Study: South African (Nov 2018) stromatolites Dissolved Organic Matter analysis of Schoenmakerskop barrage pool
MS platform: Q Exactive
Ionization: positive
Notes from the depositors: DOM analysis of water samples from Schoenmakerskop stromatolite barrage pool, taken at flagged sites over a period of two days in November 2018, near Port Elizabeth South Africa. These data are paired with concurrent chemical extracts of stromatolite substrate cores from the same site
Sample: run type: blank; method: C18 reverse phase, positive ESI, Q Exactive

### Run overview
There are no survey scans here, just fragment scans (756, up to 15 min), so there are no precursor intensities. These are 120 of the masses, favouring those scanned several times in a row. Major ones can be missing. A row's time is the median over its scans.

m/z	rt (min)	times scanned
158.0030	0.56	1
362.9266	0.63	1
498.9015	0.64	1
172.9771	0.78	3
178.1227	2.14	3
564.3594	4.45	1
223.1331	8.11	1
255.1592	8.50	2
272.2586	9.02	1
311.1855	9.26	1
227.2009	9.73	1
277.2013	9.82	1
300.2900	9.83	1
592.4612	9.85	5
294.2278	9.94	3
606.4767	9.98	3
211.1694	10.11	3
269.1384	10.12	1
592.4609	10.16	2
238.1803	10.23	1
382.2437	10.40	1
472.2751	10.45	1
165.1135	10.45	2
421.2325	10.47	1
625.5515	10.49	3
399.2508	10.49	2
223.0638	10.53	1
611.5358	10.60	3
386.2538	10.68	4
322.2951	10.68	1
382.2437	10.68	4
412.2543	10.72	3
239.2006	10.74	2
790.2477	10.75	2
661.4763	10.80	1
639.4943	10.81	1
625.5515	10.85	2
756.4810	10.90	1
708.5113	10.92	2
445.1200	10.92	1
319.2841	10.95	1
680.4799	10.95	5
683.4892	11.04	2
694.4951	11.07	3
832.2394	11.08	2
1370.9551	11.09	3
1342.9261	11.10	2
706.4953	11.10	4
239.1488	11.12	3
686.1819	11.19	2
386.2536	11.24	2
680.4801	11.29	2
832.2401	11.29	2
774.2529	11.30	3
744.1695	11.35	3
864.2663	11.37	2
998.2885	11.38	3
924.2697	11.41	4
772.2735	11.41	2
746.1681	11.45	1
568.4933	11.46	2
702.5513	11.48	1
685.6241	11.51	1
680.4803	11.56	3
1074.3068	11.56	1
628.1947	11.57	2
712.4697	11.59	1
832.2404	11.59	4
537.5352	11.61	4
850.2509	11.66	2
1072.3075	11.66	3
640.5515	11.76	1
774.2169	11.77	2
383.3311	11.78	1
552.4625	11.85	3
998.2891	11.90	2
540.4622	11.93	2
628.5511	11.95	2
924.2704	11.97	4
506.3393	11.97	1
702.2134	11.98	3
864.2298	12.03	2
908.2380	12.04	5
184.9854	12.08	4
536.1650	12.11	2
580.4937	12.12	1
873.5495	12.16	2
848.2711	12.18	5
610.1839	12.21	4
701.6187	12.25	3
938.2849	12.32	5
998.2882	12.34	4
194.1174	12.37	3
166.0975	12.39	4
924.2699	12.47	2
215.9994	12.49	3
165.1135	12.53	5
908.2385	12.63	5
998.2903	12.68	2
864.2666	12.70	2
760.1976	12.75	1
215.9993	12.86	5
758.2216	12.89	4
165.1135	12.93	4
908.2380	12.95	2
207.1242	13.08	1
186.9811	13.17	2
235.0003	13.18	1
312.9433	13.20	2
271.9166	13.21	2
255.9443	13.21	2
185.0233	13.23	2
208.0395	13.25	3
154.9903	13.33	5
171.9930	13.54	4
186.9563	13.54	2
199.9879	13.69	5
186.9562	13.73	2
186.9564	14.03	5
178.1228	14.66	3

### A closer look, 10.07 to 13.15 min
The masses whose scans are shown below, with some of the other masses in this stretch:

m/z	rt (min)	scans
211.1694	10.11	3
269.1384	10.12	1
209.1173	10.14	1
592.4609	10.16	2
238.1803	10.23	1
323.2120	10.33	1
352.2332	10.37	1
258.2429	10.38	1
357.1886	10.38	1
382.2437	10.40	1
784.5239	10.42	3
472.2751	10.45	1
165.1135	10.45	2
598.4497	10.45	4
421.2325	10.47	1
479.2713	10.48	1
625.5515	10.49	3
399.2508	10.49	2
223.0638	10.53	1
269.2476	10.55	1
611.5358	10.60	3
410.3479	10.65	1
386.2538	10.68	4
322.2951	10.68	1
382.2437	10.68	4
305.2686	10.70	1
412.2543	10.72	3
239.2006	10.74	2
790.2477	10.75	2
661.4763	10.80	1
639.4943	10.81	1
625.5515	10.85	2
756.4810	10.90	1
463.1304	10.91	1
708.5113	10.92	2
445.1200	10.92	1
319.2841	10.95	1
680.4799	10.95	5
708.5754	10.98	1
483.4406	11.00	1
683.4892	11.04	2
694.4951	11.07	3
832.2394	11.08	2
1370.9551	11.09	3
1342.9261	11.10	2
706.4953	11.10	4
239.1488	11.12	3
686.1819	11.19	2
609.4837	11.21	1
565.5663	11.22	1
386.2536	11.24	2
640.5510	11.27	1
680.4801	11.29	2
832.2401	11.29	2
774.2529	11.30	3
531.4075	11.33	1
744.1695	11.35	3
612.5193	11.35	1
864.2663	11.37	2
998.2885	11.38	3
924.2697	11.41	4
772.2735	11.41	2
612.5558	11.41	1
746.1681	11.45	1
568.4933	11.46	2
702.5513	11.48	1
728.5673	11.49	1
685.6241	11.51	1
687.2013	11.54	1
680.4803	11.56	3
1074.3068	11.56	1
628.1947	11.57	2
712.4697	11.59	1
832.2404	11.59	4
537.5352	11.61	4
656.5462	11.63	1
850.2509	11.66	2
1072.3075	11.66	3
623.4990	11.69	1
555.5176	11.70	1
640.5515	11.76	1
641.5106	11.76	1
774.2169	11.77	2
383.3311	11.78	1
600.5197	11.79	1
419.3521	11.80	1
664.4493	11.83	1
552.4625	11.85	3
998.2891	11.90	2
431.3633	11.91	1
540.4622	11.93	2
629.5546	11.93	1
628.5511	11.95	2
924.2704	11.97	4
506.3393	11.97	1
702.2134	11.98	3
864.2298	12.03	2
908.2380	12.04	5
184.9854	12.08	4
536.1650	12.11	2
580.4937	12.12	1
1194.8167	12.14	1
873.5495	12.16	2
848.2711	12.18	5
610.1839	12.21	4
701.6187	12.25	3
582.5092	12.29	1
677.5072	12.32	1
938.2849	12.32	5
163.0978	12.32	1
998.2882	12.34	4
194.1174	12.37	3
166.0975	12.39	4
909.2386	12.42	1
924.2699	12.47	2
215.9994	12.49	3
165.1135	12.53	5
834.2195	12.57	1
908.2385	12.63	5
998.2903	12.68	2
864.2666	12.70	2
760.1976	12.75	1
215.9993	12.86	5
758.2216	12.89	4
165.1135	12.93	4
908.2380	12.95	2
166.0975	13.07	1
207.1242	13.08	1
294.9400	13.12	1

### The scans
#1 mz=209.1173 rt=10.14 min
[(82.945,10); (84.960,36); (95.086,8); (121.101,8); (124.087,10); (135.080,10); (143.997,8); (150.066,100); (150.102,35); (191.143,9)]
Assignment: Tentative composition C12H17O3+.

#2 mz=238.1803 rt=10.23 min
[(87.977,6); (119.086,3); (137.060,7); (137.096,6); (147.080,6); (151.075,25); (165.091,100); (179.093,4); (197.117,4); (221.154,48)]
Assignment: Composition C14H24NO2+; not identified further.
Peak formulas, by exact mass:
- 221.154 C14H21O2+ (loss of NH3)
- 165.091 C10H13O2+ (loss of C4H11N)
- 151.075 C9H11O2+ (loss of C5H13N)
- 137.096 C9H13O+
- 137.060 C8H9O2+

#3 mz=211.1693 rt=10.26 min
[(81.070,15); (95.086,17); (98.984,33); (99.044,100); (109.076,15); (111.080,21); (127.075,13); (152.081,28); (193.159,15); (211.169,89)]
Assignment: Likely formula C13H22O2 ([M+H]+, ion C13H23O2+).
Peak formulas, by exact mass:
- 211.169 C13H23O2+ (precursor)
- 193.159 C13H21O+ (loss of H2O)
- 127.075 C7H11O2+ (loss of C6H12)
- 111.080 C7H11O+
- 99.044 C5H7O2+
- 95.086 C7H11+
- 81.070 C6H9+

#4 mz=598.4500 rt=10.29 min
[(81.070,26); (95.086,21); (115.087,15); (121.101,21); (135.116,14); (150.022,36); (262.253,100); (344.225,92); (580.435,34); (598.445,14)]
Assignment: Tentative composition C30H64NO10+. This scan alone may not settle the call.
Peak formulas, by exact mass:
- 598.445 C30H64NO10+ (precursor)
- 262.253 C18H32N+
- 135.116 C10H15+
- 121.101 C9H13+
- 95.086 C7H11+
- 81.070 C6H9+

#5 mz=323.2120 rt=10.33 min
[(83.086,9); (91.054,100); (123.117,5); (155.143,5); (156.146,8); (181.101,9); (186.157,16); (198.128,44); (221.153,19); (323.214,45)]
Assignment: Likely formula C21H26N2O ([M+H]+, ion C21H27N2O+). Likely class: Benzene and substituted derivatives.
Peak formulas, by exact mass:
- 323.214 C21H27N2O+ (precursor)
- 198.128 C14H16N+
- 181.101 C14H13+
- 155.143 C10H19O+
- 123.117 C9H15+
- 91.054 C7H7+
- 83.086 C6H11+
Candidates for C21H26N2O [M+H]+, with the chance of each:
- 0.33 3-Cyclohexyl-1,1-dibenzylurea, O=C(NC1CCCCC1)N(Cc1ccccc1)Cc1ccccc1
- 0.67 something else

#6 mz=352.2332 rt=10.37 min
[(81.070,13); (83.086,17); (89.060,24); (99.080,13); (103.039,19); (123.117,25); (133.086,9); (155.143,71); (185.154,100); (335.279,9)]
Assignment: Likely formula C16H30O7 ([M+NH4]+, ion C16H34NO7+). Likely class: Carboxylic acids and derivatives.
Peak formulas, by exact mass:
- 185.154 C11H21O2+
- 155.143 C10H19O+
- 133.086 C6H13O3+
- 123.117 C9H15+
- 103.039 C4H7O3+
- 99.080 C6H11O+
- 89.060 C4H9O2+
- 83.086 C6H11+
- 81.070 C6H9+

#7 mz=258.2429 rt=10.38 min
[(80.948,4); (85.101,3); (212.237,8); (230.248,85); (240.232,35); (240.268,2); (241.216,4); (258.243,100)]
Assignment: Likely formula C15H31NO2 ([M+H]+, ion C15H32NO2+).
Peak formulas, by exact mass:
- 258.243 C15H32NO2+ (precursor)
- 241.216 C15H29O2+ (loss of NH3)
- 240.232 C15H30NO+ (loss of H2O)
- 230.248 C14H32NO+ (loss of CO)
- 212.237 C14H30N+ (loss of CH2O2)
- 85.101 C6H13+

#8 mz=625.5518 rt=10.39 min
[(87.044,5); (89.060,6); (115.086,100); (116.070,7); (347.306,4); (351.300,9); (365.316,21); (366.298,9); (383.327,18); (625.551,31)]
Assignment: Likely formula C37H72N2O5 ([M+H]+, ion C37H73N2O5+). Likely class: Carboxylic acids and derivatives.
Peak formulas, by exact mass:
- 625.551 C37H73N2O5+ (precursor)
- 383.327 C22H43N2O3+
- 365.316 C22H41N2O2+
- 351.300 C21H39N2O2+
- 116.070 C5H10NO2+
- 115.086 C5H11N2O+
- 87.044 C4H7O2+
Candidates for C37H72N2O5 [M+H]+, with the chance of each:
- 0.14 Ornithine-containing lipid, CC(C)CCCCCCCCCCCC(=O)OC(CCCCCCCCCCCC(C)C)CC(=O)NC(CCCN)C(=O)O
- 0.04 CCCCCCCCCCCCCCCC(=O)OC(CCCCCCCC)CCCCCCC(=O)NC(CCCN)C(=O)O
- 0.82 something else

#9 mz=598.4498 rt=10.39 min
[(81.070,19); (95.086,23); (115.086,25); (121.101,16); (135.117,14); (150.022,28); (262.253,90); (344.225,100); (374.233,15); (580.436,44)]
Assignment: Small ions: 135.117 C10H15+, 121.101 C9H13+, 115.086 C5H11N2O+, 95.086 C7H11+, 81.070 C6H9+.

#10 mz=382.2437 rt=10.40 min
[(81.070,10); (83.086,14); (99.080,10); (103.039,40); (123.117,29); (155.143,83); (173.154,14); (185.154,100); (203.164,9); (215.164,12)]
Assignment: Likely formula C17H32O8 ([M+NH4]+, ion C17H36NO8+).
Peak formulas, by exact mass:
- 215.164 C12H23O3+
- 203.164 C11H23O3+
- 185.154 C11H21O2+
- 173.154 C10H21O2+
- 155.143 C10H19O+
- 123.117 C9H15+
- 103.039 C4H7O3+
- 99.080 C6H11O+
- 83.086 C6H11+
- 81.070 C6H9+

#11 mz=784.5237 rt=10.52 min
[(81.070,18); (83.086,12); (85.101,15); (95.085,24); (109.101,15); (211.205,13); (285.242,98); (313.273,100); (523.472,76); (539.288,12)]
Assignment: Lipid: SQDG 14:0_16:0 (C39H74O12S, [M+NH4]+). The spectrum gives chain length, not branching or attachment site.
Peak formulas, by exact mass:
- 539.288 C25H47O10S+
- 523.472 C33H63O4+
- 313.273 C19H37O3+
- 285.242 C17H33O3+
- 211.205 C14H27O+
- 109.101 C8H13+
- 95.085 C7H11+
- 85.101 C6H13+
- 83.086 C6H11+
- 81.070 C6H9+

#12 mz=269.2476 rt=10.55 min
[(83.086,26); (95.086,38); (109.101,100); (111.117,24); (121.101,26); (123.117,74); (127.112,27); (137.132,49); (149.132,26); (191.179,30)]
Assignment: Likely formula C17H32O2 ([M+H]+, ion C17H33O2+).
Peak formulas, by exact mass:
- 191.179 C14H23+
- 137.132 C10H17+
- 127.112 C8H15O+
- 123.117 C9H15+
- 121.101 C9H13+
- 111.117 C8H15+
- 109.101 C8H13+
- 95.086 C7H11+
- 83.086 C6H11+

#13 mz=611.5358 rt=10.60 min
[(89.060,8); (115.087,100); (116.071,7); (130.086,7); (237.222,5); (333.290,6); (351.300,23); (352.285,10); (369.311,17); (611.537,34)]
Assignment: [M+H]+ of C36H70N2O5; a weak lead is 5-amino-2-(7-octadecanoyloxytridecanoylamino)pentanoic acid, CCCCCCCCCCCCCCCCCC(=O)OC(CCCCCC)CCCCCC(=O)NC(CCCN)C(=O)O or something close to it. Likely class: Carboxylic acids and derivatives.
Peak formulas, by exact mass:
- 611.537 C36H71N2O5+ (precursor)
- 369.311 C21H41N2O3+
- 352.285 C21H38NO3+
- 351.300 C21H39N2O2+
- 333.290 C21H37N2O+
- 237.222 C16H29O+
- 130.086 C6H12NO2+
- 116.071 C5H10NO2+
- 115.087 C5H11N2O+

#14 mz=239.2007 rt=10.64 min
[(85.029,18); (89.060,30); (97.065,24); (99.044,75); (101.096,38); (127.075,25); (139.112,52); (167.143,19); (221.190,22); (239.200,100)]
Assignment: Composition C15H27O2+; not identified further.
Peak formulas, by exact mass:
- 239.200 C15H27O2+ (precursor)
- 221.190 C15H25O+ (loss of H2O)
- 167.143 C11H19O+ (loss of C4H8O)
- 139.112 C9H15O+
- 127.075 C7H11O2+
- 101.096 C6H13O+
- 99.044 C5H7O2+
- 97.065 C6H9O+
- 85.029 C4H5O2+

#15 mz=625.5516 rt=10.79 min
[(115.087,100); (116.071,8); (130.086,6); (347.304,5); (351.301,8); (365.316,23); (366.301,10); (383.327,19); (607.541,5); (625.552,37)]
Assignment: Likely formula C37H72N2O5 ([M+H]+, ion C37H73N2O5+). Likely class: Carboxylic acids and derivatives.
Peak formulas, by exact mass:
- 625.552 C37H73N2O5+ (precursor)
- 607.541 C37H71N2O4+ (loss of H2O)
- 383.327 C22H43N2O3+
- 366.301 C22H40NO3+
- 365.316 C22H41N2O2+
- 351.301 C21H39N2O2+
- 130.086 C6H12NO2+
- 116.071 C5H10NO2+
- 115.087 C5H11N2O+
Candidates for C37H72N2O5 [M+H]+, with the chance of each:
- 0.14 Ornithine-containing lipid, CC(C)CCCCCCCCCCCC(=O)OC(CCCCCCCCCCCC(C)C)CC(=O)NC(CCCN)C(=O)O
- 0.04 CCCCCCCCCCCCCCCC(=O)OC(CCCCCCCC)CCCCCCC(=O)NC(CCCN)C(=O)O
- 0.82 something else

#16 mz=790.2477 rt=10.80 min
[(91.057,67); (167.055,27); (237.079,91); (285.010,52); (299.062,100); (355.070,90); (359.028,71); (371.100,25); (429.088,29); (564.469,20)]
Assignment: Likely siloxane background ion.

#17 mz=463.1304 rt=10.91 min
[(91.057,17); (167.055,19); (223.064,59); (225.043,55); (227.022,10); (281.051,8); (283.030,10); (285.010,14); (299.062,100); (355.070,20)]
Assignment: Likely siloxane background ion.

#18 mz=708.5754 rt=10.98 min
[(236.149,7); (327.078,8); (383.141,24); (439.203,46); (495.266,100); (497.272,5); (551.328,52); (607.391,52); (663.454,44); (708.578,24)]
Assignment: [M+H]+ of DGTS 32:2, C42H77NO7 (rule-based lipid annotation).
Peak formulas, by exact mass:
- 708.578 C42H78NO7+ (precursor)
- 236.149 C10H22NO5+

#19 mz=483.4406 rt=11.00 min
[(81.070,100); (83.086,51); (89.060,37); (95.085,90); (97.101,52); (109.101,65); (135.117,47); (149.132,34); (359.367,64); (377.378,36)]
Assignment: Likely formula C30H58O4 ([M+H]+, ion C30H59O4+). Likely class: Glycerolipids.
Peak formulas, by exact mass:
- 377.378 C26H49O+
- 149.132 C11H17+
- 135.117 C10H15+
- 109.101 C8H13+
- 97.101 C7H13+
- 95.085 C7H11+
- 83.086 C6H11+
- 81.070 C6H9+

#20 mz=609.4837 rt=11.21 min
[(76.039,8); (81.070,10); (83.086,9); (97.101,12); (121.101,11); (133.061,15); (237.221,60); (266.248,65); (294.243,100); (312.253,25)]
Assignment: Tentative composition C35H65N2O6+.
Peak formulas, by exact mass:
- 312.253 C18H34NO3+
- 294.243 C18H32NO2+
- 266.248 C17H32NO+
- 237.221 C16H29O+
- 133.061 C4H9N2O3+
- 121.101 C9H13+
- 97.101 C7H13+
- 83.086 C6H11+
- 81.070 C6H9+
- 76.039 C2H6NO2+

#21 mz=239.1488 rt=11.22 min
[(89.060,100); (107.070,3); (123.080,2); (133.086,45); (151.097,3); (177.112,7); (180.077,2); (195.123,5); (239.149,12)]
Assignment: [M+H]+ of C10H22O6; probably pentaethylene glycol, OCCOCCOCCOCCOCCO or a near isomer. Likely class: Organooxygen compounds.
Peak formulas, by exact mass:
- 239.149 C10H23O6+ (precursor)
- 195.123 C8H19O5+ (loss of C2H4O)
- 177.112 C8H17O4+ (loss of C2H6O2)
- 133.086 C6H13O3+
- 89.060 C4H9O2+
Candidates for C10H22O6 [M+H]+, with the chance of each:
- 0.45 pentaethylene glycol, OCCOCCOCCOCCOCCO
- 0.55 something else

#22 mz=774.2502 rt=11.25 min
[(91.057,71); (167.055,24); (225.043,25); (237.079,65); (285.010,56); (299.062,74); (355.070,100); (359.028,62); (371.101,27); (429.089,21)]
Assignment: Likely siloxane background ion.

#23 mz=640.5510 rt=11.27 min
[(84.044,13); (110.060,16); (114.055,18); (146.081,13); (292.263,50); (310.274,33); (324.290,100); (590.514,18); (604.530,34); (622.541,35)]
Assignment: Likely formula C38H73NO6 ([M+H]+, ion C38H74NO6+).
Peak formulas, by exact mass:
- 622.541 C38H72NO5+ (loss of H2O)
- 604.530 C38H70NO4+ (loss of 2 H2O)
- 590.514 C37H68NO4+
- 324.290 C20H38NO2+
- 310.274 C19H36NO2+
- 292.263 C19H34NO+
- 146.081 C6H12NO3+
- 114.055 C5H8NO2+
- 110.060 C6H8NO+
- 84.044 C4H6NO+

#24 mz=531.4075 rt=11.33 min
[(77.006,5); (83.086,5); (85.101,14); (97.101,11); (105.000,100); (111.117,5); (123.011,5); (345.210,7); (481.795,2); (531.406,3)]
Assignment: Likely formula C30H58O5S ([M+H]+, ion C30H59O5S+).
Peak formulas, by exact mass:
- 531.406 C30H59O5S+ (precursor)
- 345.210 C18H33O4S+
- 123.011 C3H7O3S+
- 111.117 C8H15+
- 105.000 C3H5O2S+
- 97.101 C7H13+
- 85.101 C6H13+
- 83.086 C6H11+
- 77.006 C2H5OS+
Candidates for C30H58O5S [M+H]+, with the chance of each:
- 0.44 Didodecyl 3,3'-sulphinylbispropionate, CCCCCCCCCCCCOC(=O)CC[S+]([O-])CCC(=O)OCCCCCCCCCCCC
- 0.04 CCCCCCCCCCCCOC(=O)CCSCCC(=O)OCCCCCCC(O)CCCCC
- 0.03 CCCCCCCCCCCCOC(=O)CCSCC(O)C(=O)OCCCCCCCCCCCC
- 0.03 CCCCCCCCCCCCOC(=O)CCSCCC(=O)OCCCCCCCCCCCCO (in silico)
- 0.46 something else

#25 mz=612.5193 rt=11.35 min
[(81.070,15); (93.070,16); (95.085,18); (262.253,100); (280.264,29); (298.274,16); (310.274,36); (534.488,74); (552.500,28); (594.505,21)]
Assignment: Likely formula C36H69NO6 ([M+H]+, ion C36H70NO6+).
Peak formulas, by exact mass:
- 552.500 C34H66NO4+ (loss of C2H4O2)
- 534.488 C34H64NO3+ (loss of C2H6O3)
- 310.274 C19H36NO2+
- 298.274 C18H36NO2+
- 262.253 C18H32N+
- 95.085 C7H11+
- 93.070 C7H9+
- 81.070 C6H9+

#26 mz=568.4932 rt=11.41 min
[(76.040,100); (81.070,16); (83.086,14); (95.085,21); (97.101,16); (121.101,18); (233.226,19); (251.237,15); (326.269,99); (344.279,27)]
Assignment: Composition C34H66NO5+; not identified further.
Peak formulas, by exact mass:
- 344.279 C19H38NO4+
- 326.269 C19H36NO3+
- 251.237 C17H31O+
- 233.226 C17H29+
- 121.101 C9H13+
- 97.101 C7H13+
- 95.085 C7H11+
- 83.086 C6H11+
- 81.070 C6H9+
- 76.040 C2H6NO2+

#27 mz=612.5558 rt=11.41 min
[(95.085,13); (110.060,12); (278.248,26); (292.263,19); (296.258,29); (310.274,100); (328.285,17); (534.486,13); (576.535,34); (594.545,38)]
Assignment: Likely formula C37H73NO5 ([M+H]+, ion C37H74NO5+).
Peak formulas, by exact mass:
- 594.545 C37H72NO4+ (loss of H2O)
- 576.535 C37H70NO3+ (loss of 2 H2O)
- 534.486 C34H64NO3+
- 328.285 C19H38NO3+
- 310.274 C19H36NO2+
- 296.258 C18H34NO2+
- 292.263 C19H34NO+
- 278.248 C18H32NO+
- 110.060 C6H8NO+
- 95.085 C7H11+

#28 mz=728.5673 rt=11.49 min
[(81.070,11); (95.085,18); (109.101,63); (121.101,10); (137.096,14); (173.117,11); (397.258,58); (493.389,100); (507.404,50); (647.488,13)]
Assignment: Likely formula C41H74O9 ([M+NH4]+, ion C41H78NO9+).
Peak formulas, by exact mass:
- 647.488 C39H67O7+
- 507.404 C31H55O5+
- 493.389 C30H53O5+
- 397.258 C22H37O6+
- 173.117 C9H17O3+
- 137.096 C9H13O+
- 121.101 C9H13+
- 109.101 C8H13+
- 95.085 C7H11+
- 81.070 C6H9+

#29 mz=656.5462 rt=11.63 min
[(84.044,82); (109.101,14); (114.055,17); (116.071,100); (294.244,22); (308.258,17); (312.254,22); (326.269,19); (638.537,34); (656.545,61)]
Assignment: Likely formula C38H73NO7 ([M+H]+, ion C38H74NO7+).
Peak formulas, by exact mass:
- 656.545 C38H74NO7+ (precursor)
- 638.537 C38H72NO6+ (loss of H2O)
- 326.269 C19H36NO3+
- 312.254 C18H34NO3+
- 308.258 C19H34NO2+
- 116.071 C5H10NO2+
- 114.055 C5H8NO2+
- 109.101 C8H13+
- 84.044 C4H6NO+

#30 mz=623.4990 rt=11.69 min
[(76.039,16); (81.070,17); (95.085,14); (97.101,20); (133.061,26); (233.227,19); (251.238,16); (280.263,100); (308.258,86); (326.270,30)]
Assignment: Likely formula C36H66N2O6 ([M+H]+, ion C36H67N2O6+). Likely class: Carboxylic acids and derivatives.
Peak formulas, by exact mass:
- 308.258 C19H34NO2+
- 280.263 C18H34NO+
- 233.227 C17H29+
- 133.061 C4H9N2O3+
- 97.101 C7H13+
- 95.085 C7H11+
- 81.070 C6H9+
- 76.039 C2H6NO2+
Candidates for C36H66N2O6 [M+H]+, with the chance of each:
- 0.16 CC(C)CCCCCCCC=CCCC(=O)OC(CCCCCCCCCCCC(C)C)CC(=O)NCC(=O)NCC(=O)O (in silico)
- 0.84 something else

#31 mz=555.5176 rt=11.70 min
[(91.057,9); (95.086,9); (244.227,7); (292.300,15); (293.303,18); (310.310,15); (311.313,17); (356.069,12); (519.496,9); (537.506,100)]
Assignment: Tentative composition C34H68NO4+. The selected precursor is its M+1 isotope peak.

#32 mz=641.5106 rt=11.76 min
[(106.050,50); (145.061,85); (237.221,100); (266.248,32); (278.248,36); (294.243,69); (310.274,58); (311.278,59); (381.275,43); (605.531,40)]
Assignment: [M+H]+ of C36H68N2O7; a weak lead is Topostin D (D640), CCCCCCCCCCCCCC(CC(=O)NCC(=O)NC(CO)C(=O)O)OC(=O)CCCCCCCCCCCC(C)C or something close to it. Likely class: Carboxylic acids and derivatives.
Peak formulas, by exact mass:
- 381.275 C21H37N2O4+
- 310.274 C19H36NO2+
- 294.243 C18H32NO2+
- 278.248 C18H32NO+
- 266.248 C17H32NO+
- 237.221 C16H29O+
- 145.061 C5H9N2O3+
- 106.050 C3H8NO3+

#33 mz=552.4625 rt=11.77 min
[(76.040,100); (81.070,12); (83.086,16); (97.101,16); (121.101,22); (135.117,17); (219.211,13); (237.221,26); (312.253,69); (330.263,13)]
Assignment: Composition C33H62NO5+; not identified further.
Peak formulas, by exact mass:
- 330.263 C18H36NO4+
- 312.253 C18H34NO3+
- 237.221 C16H29O+
- 219.211 C16H27+
- 135.117 C10H15+
- 121.101 C9H13+
- 97.101 C7H13+
- 83.086 C6H11+
- 81.070 C6H9+
- 76.040 C2H6NO2+

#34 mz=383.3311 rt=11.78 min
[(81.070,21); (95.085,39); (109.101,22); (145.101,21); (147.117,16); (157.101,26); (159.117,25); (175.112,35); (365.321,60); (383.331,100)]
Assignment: Composition C27H43O+; not identified further.
Peak formulas, by exact mass:
- 383.331 C27H43O+ (precursor)
- 365.321 C27H41+ (loss of H2O)
- 175.112 C12H15O+
- 159.117 C12H15+
- 157.101 C12H13+
- 147.117 C11H15+
- 145.101 C11H13+
- 109.101 C8H13+
- 95.085 C7H11+
- 81.070 C6H9+

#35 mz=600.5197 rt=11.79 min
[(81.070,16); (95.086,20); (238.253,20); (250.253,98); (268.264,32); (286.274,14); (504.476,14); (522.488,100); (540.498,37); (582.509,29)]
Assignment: Likely formula C35H69NO6 ([M+H]+, ion C35H70NO6+).
Peak formulas, by exact mass:
- 582.509 C35H68NO5+ (loss of H2O)
- 540.498 C33H66NO4+ (loss of C2H4O2)
- 522.488 C33H64NO3+ (loss of C2H6O3)
- 504.476 C33H62NO2+
- 286.274 C17H36NO2+
- 268.264 C17H34NO+
- 250.253 C17H32N+
- 238.253 C16H32N+
- 95.086 C7H11+
- 81.070 C6H9+

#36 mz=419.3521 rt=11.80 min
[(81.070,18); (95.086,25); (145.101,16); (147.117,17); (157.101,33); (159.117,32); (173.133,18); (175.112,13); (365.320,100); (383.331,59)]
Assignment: Likely formula C27H46O3 ([M+H]+, ion C27H47O3+). Likely class: Steroids and steroid derivatives.
Peak formulas, by exact mass:
- 383.331 C27H43O+ (loss of 2 H2O)
- 365.320 C27H41+ (loss of 3 H2O)
- 175.112 C12H15O+
- 173.133 C13H17+
- 159.117 C12H15+
- 157.101 C12H13+
- 147.117 C11H15+
- 145.101 C11H13+
- 95.086 C7H11+
- 81.070 C6H9+

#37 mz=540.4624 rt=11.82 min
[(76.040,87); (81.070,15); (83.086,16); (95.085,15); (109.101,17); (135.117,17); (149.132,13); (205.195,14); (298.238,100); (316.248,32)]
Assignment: Composition C32H62NO5+; not identified further. Likely class: Carboxylic acids and derivatives.
Peak formulas, by exact mass:
- 316.248 C17H34NO4+
- 298.238 C17H32NO3+
- 205.195 C15H25+
- 149.132 C11H17+
- 135.117 C10H15+
- 109.101 C8H13+
- 95.085 C7H11+
- 83.086 C6H11+
- 81.070 C6H9+
- 76.040 C2H6NO2+

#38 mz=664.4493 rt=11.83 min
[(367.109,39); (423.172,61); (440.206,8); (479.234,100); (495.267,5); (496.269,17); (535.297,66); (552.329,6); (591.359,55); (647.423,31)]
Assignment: Neutral losses: NH3 to 647.423. Tentative formulas, best first: C41H63NO4P+ 0.23.

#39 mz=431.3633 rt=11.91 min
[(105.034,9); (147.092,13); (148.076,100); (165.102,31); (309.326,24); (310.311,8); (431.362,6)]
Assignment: Likely formula C27H46N2O2 ([M+H]+, ion C27H47N2O2+).
Peak formulas, by exact mass:
- 431.362 C27H47N2O2+ (precursor)
- 310.311 C20H40NO+
- 309.326 C20H41N2+
- 165.102 C9H13N2O+
- 148.076 C9H10NO+
- 147.092 C9H11N2+
- 105.034 C7H5O+

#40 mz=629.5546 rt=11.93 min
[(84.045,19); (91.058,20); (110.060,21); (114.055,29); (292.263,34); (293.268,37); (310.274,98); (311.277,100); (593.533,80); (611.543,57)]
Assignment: Tentative composition C37H74NO6+. The selected precursor is its M+1 isotope peak.

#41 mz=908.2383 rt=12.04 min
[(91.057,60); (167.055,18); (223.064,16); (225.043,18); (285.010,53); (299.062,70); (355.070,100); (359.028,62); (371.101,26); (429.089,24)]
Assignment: Likely siloxane background ion.

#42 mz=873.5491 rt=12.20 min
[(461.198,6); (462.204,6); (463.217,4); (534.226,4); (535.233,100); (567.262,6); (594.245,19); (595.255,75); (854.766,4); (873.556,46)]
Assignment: Likely formula C54H72N4O6 ([M+H]+, ion C54H73N4O6+). Likely class: Tetrapyrroles and derivatives.
Peak formulas, by exact mass:
- 873.556 C54H73N4O6+ (precursor)
- 595.255 C34H35N4O6+
- 594.245 C34H34N4O6+•
- 535.233 C32H31N4O4+

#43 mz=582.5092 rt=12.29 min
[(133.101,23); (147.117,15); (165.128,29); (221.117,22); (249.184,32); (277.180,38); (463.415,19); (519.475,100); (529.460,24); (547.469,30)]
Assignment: Likely formula C35H64O5 ([M+NH4]+, ion C35H68NO5+).
Peak formulas, by exact mass:
- 529.460 C35H61O3+ (loss of 2 H2O + NH3)
- 519.475 C34H63O3+ (loss of CH5NO2)
- 463.415 C30H55O3+
- 277.180 C17H25O3+
- 221.117 C13H17O3+
- 165.128 C11H17O+
- 147.117 C11H15+
- 133.101 C10H13+

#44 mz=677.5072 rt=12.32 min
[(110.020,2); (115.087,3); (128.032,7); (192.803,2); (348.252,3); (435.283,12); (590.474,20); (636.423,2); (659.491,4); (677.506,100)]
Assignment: Likely formula C37H70N2O7 ([M+Na]+, ion C37H70N2NaO7+).
Peak formulas, by exact mass:
- 677.506 C37H70N2NaO7+ (precursor)
- 590.474 C34H65NNaO5+ (loss of C3H5NO2)
- 435.283 C22H40N2NaO5+
- 348.252 C19H35NNaO3+
- 128.032 C3H7NNaO3+
- 115.087 C5H11N2O+
Candidates for C37H70N2O7 [M+Na]+, with the chance of each:
- 0.50 CC(C)CCCCCCCCCCCC(=O)OC(CCCCCCCCCCCC(C)C)CC(=O)NCC(=O)NC(CO)C(=O)O
- 0.11 NAGlySer 15:0/17:0, CCCCCCCCCCCCCCC(=O)OC(CCCCCCCC)CCCCCCCC(=O)NCC(=O)NC(CO)C(=O)O
- 0.04 CCCC(C)CCCCCCCCCC(CC(=O)NCC(=O)NC(CO)C(=O)O)OC(=O)CCCCCCCCCCCC(C)C
- 0.35 something else

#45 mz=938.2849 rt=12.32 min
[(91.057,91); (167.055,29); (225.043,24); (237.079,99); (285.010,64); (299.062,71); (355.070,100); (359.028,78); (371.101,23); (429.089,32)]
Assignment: Likely siloxane background ion.

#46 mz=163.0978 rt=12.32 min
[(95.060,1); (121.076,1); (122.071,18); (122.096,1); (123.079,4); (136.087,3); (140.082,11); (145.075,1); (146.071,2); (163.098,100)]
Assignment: Composition C8H11N4+; not identified further.
Peak formulas, by exact mass:
- 163.098 C8H11N4+ (precursor)
- 146.071 C8H8N3+ (loss of NH3)
- 136.087 C7H10N3+ (loss of HCN)
- 123.079 C6H9N3+•
- 122.071 C6H8N3+ (loss of C2H3N)
- 121.076 C7H9N2+ (loss of CH2N2)
- 95.060 C5H7N2+ (loss of C3H4N2)

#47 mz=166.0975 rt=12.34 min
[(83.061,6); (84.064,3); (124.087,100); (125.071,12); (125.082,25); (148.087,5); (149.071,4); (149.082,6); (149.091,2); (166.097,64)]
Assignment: Likely formula C8H11N3O ([M+H]+, ion C8H12N3O+).
Peak formulas, by exact mass:
- 166.097 C8H12N3O+ (precursor)
- 149.071 C8H9N2O+ (loss of NH3)
- 148.087 C8H10N3+ (loss of H2O)
- 125.071 C6H9N2O+ (loss of C2H3N)
- 124.087 C6H10N3+ (loss of C2H2O)
- 83.061 C4H7N2+ (loss of C4H5NO)
Candidates for C8H11N3O [M+H]+, with the chance of each:
- 0.09 N-(2,5-dimethylpyrimidin-4-yl)acetamide, CC(=O)Nc1nc(C)ncc1C (in silico)
- 0.04 CC(=O)Nc1cnc(C)nc1C (in silico)
- 0.04 CC(=O)Nc1nc(C)cnc1C (in silico)
- 0.83 something else

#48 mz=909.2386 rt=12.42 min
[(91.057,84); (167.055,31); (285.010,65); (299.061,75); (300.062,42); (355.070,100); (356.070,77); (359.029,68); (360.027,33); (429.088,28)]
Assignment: Likely siloxane background ion.

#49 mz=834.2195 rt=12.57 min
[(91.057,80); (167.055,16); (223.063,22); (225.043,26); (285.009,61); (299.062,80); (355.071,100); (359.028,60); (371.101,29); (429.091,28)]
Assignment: Likely siloxane background ion.

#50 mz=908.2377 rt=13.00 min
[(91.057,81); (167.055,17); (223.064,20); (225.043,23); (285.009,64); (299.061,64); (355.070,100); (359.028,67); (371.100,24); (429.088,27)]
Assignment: Likely siloxane background ion.

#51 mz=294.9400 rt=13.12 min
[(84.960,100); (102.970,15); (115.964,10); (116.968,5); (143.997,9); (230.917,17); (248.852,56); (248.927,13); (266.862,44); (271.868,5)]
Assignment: Likely salt cluster ion.

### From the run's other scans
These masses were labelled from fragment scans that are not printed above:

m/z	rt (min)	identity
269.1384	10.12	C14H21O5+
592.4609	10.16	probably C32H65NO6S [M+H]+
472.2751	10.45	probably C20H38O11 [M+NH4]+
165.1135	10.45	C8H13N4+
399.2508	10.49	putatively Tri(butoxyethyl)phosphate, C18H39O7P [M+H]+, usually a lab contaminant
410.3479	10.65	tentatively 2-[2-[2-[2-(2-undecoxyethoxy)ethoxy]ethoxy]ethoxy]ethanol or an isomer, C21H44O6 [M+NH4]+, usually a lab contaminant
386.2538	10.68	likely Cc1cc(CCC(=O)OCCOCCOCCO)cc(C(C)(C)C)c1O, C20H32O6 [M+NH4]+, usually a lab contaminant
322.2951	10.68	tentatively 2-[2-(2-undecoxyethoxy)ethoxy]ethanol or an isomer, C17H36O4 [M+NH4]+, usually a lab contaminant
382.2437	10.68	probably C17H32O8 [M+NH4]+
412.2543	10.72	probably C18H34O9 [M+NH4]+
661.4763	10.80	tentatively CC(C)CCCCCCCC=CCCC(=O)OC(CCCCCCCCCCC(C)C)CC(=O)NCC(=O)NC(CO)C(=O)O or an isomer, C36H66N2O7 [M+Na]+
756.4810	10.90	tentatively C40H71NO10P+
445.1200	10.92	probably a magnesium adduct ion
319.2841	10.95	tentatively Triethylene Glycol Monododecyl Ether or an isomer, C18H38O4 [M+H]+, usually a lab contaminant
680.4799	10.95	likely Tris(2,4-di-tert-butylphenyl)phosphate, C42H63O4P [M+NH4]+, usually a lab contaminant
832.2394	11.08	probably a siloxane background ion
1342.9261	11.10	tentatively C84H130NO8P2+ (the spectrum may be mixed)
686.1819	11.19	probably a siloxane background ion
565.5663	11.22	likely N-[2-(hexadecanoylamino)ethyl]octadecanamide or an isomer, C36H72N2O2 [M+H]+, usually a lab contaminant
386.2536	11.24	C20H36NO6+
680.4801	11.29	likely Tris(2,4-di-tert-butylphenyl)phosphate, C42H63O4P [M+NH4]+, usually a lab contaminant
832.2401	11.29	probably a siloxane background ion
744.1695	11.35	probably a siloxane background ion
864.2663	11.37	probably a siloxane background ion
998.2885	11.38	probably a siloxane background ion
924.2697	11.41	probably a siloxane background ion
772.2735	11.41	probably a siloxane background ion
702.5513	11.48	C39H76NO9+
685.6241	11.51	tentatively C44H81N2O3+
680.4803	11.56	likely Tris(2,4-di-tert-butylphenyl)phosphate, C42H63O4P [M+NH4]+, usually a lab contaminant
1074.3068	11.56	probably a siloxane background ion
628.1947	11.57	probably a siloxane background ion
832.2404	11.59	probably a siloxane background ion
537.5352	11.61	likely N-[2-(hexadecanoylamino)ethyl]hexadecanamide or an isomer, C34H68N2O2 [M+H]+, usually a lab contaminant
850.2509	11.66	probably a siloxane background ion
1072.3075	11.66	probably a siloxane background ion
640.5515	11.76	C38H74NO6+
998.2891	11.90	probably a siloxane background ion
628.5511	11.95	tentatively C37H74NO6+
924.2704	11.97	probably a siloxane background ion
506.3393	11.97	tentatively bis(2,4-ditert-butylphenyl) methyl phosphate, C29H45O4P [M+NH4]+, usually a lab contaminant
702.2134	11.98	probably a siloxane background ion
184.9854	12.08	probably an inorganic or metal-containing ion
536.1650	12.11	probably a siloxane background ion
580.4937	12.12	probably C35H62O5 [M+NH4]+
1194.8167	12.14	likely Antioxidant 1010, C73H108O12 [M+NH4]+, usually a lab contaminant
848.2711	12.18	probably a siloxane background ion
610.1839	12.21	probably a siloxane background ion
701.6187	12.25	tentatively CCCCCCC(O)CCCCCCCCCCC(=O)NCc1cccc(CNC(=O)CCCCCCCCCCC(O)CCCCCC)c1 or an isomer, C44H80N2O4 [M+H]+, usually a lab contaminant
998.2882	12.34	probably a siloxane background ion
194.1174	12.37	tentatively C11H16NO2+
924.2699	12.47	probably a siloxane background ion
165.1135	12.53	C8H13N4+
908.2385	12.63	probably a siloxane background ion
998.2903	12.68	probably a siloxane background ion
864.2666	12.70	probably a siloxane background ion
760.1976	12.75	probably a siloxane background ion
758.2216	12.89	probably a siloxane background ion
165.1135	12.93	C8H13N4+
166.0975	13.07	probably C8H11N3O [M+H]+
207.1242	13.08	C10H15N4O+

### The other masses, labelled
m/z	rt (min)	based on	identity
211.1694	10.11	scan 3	probably C13H22O2 [M+H]+
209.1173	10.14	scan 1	tentatively C12H17O3+
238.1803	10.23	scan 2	C14H24NO2+
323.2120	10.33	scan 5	probably C21H26N2O [M+H]+
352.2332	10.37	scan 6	probably C16H30O7 [M+NH4]+
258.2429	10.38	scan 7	probably C15H31NO2 [M+H]+
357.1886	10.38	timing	probably [M+Na]+ of the molecule that gives 352.2332 (C16H30O7)
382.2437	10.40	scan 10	probably C17H32O8 [M+NH4]+
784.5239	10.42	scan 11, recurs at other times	SQDG 14:0_16:0, C39H74O12S [M+NH4]+ (perhaps background, or a peak's tail)
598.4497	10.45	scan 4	tentatively C30H64NO10+
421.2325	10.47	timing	probably [M+Na]+ of the molecule that gives 399.2508 (putatively Tri(butoxyethyl)phosphate), usually a lab contaminant
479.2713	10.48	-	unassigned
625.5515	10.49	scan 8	probably C37H72N2O5 [M+H]+
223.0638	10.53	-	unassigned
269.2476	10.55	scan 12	probably C17H32O2 [M+H]+
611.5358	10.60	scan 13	tentatively 5-amino-2-(7-octadecanoyloxytridecanoylamino)pentanoic acid or an isomer, C36H70N2O5 [M+H]+
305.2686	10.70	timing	probably [M+H]+ of the molecule that gives 322.2951 (tentatively 2-[2-(2-undecoxyethoxy)ethoxy]ethanol or an isomer), usually a lab contaminant
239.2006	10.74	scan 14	C15H27O2+
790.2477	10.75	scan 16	probably a siloxane background ion
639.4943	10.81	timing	probably [M+H]+ of the molecule that gives 661.4763 (C36H66N2O7)
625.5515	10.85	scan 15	probably C37H72N2O5 [M+H]+
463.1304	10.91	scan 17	probably a siloxane background ion
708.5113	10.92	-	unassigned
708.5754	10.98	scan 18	DGTS 32:2, C42H77NO7 [M+H]+
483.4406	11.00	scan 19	probably C30H58O4 [M+H]+
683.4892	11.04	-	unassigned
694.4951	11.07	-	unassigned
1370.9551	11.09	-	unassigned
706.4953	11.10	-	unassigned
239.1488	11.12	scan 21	likely pentaethylene glycol or an isomer, C10H22O6 [M+H]+, usually a lab contaminant
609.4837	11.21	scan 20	tentatively C35H65N2O6+
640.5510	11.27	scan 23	probably C38H73NO6 [M+H]+
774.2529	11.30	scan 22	probably a siloxane background ion
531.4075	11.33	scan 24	probably C30H58O5S [M+H]+
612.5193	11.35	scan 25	probably C36H69NO6 [M+H]+
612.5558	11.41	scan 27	probably C37H73NO5 [M+H]+
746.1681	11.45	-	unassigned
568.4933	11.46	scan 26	C34H66NO5+
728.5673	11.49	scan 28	probably C41H74O9 [M+NH4]+
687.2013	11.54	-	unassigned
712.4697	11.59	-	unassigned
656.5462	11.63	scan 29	probably C38H73NO7 [M+H]+
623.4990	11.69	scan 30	probably C36H66N2O6 [M+H]+
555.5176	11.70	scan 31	perhaps an isotope peak of C34H68NO4+
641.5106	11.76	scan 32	tentatively Topostin D (D640) or an isomer, C36H68N2O7 [M+H]+
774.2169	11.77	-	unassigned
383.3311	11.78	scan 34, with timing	probably [M+H-2H2O]+ of the molecule that gives 419.3521 (C27H46O3)
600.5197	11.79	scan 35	probably C35H69NO6 [M+H]+
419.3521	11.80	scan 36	probably C27H46O3 [M+H]+
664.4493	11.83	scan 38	unassigned
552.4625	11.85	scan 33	C33H62NO5+
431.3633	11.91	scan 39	probably C27H46N2O2 [M+H]+
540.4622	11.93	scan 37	C32H62NO5+
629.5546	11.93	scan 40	perhaps an isotope peak of C37H74NO6+
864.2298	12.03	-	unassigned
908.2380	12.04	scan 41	probably a siloxane background ion
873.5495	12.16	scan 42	probably C54H72N4O6 [M+H]+
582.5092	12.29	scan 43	probably C35H64O5 [M+NH4]+
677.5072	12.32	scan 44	probably C37H70N2O7 [M+Na]+
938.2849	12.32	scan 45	probably a siloxane background ion
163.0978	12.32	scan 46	C8H11N4+
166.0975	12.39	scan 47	probably C8H11N3O [M+H]+
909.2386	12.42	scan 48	probably a siloxane background ion
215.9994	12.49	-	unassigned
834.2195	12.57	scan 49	probably a siloxane background ion
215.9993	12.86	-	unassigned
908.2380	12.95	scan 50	probably a siloxane background ion
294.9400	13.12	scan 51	probably a salt cluster ion

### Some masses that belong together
- At 10.37 min, 2 masses probably come from one molecule, C16H30O7: 352.2332 [M+NH4]+ and 357.1886 [M+Na]+.
- At 10.49 min, 2 masses probably come from one molecule, putatively Tri(butoxyethyl)phosphate (C18H39O7P), usually a lab contaminant: 399.2508 [M+H]+ and 421.2325 [M+Na]+.
- At 10.68 min, 2 masses probably come from one molecule, tentatively 2-[2-(2-undecoxyethoxy)ethoxy]ethanol or an isomer (C17H36O4), usually a lab contaminant: 322.2951 [M+NH4]+ and 305.2686 [M+H]+.
- At 10.80 min, 2 masses probably come from one molecule, tentatively CC(C)CCCCCCCC=CCCC(=O)OC(CCCCCCCCCCC(C)C)CC(=O)NCC(=O)NC(CO)C(=O)O or an isomer (C36H66N2O7): 661.4763 [M+Na]+ and 639.4943 [M+H]+.
- At 11.80 min, 2 masses probably come from one molecule, C27H46O3: 419.3521 [M+H]+ and 383.3311 [M+H-2H2O]+.